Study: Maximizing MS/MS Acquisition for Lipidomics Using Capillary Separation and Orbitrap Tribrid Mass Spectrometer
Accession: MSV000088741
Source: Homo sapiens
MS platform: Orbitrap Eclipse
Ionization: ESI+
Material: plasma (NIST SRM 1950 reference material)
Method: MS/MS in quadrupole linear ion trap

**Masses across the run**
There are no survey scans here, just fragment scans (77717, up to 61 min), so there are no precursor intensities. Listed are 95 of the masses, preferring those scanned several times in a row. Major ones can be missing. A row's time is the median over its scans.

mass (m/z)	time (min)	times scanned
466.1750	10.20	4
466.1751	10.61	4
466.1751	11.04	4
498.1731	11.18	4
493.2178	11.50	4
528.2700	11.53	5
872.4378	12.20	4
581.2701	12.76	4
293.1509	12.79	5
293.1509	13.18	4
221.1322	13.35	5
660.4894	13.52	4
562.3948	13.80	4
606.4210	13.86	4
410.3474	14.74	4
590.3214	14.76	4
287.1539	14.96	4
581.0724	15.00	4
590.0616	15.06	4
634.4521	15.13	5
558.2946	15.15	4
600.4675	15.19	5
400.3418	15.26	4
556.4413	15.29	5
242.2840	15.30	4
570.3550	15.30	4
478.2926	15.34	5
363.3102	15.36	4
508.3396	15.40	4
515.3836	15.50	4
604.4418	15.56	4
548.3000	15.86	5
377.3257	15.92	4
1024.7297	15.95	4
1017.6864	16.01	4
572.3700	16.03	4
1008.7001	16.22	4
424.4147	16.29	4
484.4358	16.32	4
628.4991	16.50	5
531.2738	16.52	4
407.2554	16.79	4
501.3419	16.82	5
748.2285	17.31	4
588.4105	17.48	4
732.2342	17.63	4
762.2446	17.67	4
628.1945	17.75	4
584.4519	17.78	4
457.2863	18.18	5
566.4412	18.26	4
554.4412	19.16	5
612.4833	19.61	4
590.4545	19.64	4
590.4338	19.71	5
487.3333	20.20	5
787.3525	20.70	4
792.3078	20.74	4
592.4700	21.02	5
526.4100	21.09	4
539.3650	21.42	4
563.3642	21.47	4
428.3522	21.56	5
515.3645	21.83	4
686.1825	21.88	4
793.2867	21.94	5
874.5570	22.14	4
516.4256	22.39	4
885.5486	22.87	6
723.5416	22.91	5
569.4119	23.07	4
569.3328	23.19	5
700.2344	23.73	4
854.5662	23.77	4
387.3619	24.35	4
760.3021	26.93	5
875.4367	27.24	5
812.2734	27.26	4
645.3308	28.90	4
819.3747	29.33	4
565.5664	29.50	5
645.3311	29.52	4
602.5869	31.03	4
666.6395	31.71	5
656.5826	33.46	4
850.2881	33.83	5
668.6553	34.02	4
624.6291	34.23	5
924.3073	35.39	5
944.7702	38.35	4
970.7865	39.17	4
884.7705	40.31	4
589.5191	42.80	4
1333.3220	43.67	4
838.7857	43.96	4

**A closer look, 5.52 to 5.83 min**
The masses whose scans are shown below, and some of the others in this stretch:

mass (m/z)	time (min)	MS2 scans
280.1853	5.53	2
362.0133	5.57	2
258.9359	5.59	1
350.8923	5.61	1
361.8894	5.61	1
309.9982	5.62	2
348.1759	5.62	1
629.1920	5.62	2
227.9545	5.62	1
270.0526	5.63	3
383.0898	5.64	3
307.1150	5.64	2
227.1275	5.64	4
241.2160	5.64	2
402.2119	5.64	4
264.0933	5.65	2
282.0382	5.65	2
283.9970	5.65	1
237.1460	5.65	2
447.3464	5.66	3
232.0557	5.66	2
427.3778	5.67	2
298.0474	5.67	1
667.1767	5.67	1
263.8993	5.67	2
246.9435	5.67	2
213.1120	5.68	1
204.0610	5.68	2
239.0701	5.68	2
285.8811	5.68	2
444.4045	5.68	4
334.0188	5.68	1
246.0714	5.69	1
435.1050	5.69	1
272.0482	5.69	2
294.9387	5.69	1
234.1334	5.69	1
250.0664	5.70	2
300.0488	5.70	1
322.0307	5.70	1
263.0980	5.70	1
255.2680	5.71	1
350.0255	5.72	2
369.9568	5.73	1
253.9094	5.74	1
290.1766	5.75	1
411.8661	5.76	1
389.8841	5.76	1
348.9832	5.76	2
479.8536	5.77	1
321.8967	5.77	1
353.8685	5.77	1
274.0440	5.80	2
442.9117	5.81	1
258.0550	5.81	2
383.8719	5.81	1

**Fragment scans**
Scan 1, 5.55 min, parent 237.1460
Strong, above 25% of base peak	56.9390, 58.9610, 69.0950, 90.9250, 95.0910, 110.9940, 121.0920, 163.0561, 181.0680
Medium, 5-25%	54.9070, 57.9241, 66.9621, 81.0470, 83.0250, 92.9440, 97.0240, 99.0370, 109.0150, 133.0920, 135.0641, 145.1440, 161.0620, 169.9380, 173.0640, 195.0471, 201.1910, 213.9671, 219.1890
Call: Not annotated.

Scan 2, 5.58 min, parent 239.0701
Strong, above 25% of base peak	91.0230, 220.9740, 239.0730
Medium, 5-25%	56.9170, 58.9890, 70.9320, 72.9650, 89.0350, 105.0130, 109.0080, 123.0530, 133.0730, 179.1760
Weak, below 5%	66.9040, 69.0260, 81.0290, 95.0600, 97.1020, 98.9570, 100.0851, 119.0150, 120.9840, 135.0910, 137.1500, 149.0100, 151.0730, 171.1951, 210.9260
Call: No annotation.

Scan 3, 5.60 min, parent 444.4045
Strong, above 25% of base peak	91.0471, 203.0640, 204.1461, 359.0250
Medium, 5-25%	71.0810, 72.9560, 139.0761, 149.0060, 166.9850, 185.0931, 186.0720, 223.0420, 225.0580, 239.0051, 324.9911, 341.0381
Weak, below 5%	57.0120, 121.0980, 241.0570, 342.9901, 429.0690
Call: Best ion formula, uncertain: C26H54NO4+. Some main peaks are unassigned, so the spectrum may be mixed.

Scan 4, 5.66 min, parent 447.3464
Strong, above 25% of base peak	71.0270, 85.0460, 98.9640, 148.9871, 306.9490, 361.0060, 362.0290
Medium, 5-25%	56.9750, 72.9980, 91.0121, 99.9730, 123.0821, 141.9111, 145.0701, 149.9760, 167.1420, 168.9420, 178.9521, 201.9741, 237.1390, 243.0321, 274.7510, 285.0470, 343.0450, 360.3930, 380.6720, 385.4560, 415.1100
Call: Best ion formula, uncertain: C28H47O4+. Some main peaks are unassigned, so the spectrum may be mixed.

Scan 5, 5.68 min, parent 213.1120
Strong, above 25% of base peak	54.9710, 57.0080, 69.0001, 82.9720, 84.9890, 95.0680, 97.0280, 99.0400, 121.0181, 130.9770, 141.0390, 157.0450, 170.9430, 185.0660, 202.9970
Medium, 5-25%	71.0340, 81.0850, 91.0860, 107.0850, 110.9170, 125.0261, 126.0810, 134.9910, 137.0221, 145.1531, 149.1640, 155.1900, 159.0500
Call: Unknown.

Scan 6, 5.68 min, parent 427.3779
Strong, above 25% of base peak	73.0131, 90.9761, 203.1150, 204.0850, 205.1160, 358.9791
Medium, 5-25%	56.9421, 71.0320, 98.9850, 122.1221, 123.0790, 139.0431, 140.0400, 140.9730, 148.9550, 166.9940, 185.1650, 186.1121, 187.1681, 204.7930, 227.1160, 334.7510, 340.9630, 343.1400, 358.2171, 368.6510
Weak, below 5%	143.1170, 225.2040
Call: Ion formula C26H51O4+; adduct and structure open. A better scan would help confirm this. Some main peaks are unassigned, so the spectrum may be mixed.

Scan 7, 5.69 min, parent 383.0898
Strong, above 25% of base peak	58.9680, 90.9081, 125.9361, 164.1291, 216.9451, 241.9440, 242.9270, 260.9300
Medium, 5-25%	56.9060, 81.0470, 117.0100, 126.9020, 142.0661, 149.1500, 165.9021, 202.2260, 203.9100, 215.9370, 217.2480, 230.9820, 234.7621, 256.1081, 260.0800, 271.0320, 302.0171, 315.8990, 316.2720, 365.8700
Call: No annotation.

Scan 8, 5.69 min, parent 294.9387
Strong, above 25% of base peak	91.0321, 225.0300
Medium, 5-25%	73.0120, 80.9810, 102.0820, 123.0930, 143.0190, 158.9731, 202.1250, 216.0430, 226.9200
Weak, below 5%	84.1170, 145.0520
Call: Reads as salt cluster ion. A better scan would help confirm this. Estimated probability 0.87.

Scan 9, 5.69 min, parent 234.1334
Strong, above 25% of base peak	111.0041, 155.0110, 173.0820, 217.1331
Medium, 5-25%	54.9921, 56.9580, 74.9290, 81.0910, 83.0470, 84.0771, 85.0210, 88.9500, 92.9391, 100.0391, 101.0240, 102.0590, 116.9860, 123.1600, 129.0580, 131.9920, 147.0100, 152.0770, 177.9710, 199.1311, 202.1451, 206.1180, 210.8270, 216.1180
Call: Best ion formula, uncertain: C10H20NO5+. Some main peaks are unassigned, so the spectrum may be mixed.

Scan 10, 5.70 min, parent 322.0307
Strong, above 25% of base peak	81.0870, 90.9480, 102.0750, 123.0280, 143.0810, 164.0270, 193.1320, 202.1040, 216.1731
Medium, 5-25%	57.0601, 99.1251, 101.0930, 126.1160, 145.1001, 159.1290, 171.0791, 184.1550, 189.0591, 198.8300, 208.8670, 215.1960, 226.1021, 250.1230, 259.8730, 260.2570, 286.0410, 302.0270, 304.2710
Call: Not annotated.

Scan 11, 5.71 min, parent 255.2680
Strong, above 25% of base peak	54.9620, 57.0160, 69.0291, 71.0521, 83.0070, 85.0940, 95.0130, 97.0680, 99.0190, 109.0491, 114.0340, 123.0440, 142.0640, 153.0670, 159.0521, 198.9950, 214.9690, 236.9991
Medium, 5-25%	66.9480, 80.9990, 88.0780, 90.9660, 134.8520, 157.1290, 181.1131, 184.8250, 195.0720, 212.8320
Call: Unknown.

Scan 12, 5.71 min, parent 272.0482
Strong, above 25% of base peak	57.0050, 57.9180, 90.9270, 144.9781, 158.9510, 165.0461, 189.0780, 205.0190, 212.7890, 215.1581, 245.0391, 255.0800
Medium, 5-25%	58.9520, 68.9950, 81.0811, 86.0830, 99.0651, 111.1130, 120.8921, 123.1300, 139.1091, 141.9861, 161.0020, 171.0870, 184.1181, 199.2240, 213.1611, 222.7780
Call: Unassigned.

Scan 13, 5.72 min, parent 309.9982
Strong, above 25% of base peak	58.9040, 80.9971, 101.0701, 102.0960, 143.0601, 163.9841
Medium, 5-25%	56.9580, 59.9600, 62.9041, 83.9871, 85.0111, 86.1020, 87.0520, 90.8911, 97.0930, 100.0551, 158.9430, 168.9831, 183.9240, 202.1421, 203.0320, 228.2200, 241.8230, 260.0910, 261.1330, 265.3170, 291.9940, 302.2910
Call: No annotation.

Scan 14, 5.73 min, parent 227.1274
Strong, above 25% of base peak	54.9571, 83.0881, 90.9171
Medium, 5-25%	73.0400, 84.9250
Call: Best ion formula, uncertain: C12H19O4+. A better scan would help confirm this. Some main peaks are unassigned, so the spectrum may be mixed.

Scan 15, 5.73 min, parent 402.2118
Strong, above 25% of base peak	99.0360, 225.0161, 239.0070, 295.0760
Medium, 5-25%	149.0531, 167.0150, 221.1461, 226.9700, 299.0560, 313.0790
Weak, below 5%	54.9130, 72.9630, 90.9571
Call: Reads as siloxane background ion. A better scan would help confirm this. Estimated probability 0.93.

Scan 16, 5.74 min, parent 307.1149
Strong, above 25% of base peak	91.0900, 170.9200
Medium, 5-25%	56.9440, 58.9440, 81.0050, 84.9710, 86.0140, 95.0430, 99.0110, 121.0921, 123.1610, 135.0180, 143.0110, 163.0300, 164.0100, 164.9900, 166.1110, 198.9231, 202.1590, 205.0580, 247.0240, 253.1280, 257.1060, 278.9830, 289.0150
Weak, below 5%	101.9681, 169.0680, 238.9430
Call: Best ion formula, uncertain: C14H20NaO6+. This ion alone may not settle the call. Some main peaks are unassigned, so the spectrum may be mixed.

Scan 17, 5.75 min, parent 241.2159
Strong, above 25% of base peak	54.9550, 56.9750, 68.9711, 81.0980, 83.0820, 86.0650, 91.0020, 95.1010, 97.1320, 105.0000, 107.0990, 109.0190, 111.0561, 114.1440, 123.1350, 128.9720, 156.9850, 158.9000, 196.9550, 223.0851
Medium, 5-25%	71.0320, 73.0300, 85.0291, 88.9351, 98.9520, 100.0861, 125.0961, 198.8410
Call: No annotation.

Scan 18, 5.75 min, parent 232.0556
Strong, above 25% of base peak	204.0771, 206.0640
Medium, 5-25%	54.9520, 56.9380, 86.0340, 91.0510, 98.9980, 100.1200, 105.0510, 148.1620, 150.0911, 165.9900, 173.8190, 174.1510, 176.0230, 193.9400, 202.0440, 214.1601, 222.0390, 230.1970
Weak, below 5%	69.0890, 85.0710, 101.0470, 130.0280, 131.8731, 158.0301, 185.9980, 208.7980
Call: Losses from the precursor: CH2O to 202.0440.

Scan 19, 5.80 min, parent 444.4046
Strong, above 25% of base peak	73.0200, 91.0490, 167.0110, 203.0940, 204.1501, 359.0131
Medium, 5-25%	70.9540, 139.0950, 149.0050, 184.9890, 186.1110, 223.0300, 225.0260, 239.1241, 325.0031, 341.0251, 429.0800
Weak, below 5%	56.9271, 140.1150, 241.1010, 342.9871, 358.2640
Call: Best ion formula, uncertain: C26H54NO4+. Some main peaks are unassigned, so the spectrum may be mixed.

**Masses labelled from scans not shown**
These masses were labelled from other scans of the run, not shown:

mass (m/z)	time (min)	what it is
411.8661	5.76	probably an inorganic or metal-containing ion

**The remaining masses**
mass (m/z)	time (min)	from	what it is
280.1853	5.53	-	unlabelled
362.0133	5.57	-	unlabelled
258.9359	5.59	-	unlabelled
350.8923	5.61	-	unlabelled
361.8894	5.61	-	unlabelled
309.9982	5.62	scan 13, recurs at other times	unlabelled (perhaps background, or a peak's tail)
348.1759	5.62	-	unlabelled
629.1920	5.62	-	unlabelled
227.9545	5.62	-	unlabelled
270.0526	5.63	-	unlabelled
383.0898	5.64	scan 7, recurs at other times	unlabelled (perhaps background, or a peak's tail)
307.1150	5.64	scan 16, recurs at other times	tentatively C14H20NaO6+ (the spectrum may be mixed) (perhaps background, or a peak's tail)
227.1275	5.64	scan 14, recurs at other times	tentatively C12H19O4+ (the spectrum may be mixed) (perhaps background, or a peak's tail)
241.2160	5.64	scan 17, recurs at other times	unlabelled (perhaps background, or a peak's tail)
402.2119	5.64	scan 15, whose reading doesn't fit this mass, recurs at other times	unlabelled (perhaps background, or a peak's tail)
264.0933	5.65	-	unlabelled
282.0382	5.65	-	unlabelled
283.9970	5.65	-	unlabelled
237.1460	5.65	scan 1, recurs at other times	unlabelled (perhaps background, or a peak's tail)
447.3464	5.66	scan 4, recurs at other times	tentatively C28H47O4+ (the spectrum may be mixed) (perhaps background, or a peak's tail)
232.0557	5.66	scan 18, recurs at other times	unlabelled (perhaps background, or a peak's tail)
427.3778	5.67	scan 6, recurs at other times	probably C26H51O4+ (the spectrum may be mixed) (perhaps background, or a peak's tail)
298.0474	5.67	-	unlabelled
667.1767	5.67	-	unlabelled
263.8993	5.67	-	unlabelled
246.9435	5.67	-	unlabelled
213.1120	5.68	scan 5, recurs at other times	unlabelled (perhaps background, or a peak's tail)
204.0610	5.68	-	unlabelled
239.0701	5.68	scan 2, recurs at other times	unlabelled (perhaps background, or a peak's tail)
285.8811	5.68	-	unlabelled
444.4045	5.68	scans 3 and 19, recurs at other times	tentatively C26H54NO4+ (the spectrum may be mixed) (perhaps background, or a peak's tail)
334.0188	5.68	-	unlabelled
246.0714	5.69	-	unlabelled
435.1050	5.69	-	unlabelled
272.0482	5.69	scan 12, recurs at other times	unlabelled (perhaps background, or a peak's tail)
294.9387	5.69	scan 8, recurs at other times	probably a salt cluster ion (perhaps background, or a peak's tail)
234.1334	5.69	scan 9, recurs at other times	tentatively C10H20NO5+ (the spectrum may be mixed) (perhaps background, or a peak's tail)
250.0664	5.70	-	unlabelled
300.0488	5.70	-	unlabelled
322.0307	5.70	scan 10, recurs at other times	unlabelled (perhaps background, or a peak's tail)
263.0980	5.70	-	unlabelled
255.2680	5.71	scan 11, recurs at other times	unlabelled (perhaps background, or a peak's tail)
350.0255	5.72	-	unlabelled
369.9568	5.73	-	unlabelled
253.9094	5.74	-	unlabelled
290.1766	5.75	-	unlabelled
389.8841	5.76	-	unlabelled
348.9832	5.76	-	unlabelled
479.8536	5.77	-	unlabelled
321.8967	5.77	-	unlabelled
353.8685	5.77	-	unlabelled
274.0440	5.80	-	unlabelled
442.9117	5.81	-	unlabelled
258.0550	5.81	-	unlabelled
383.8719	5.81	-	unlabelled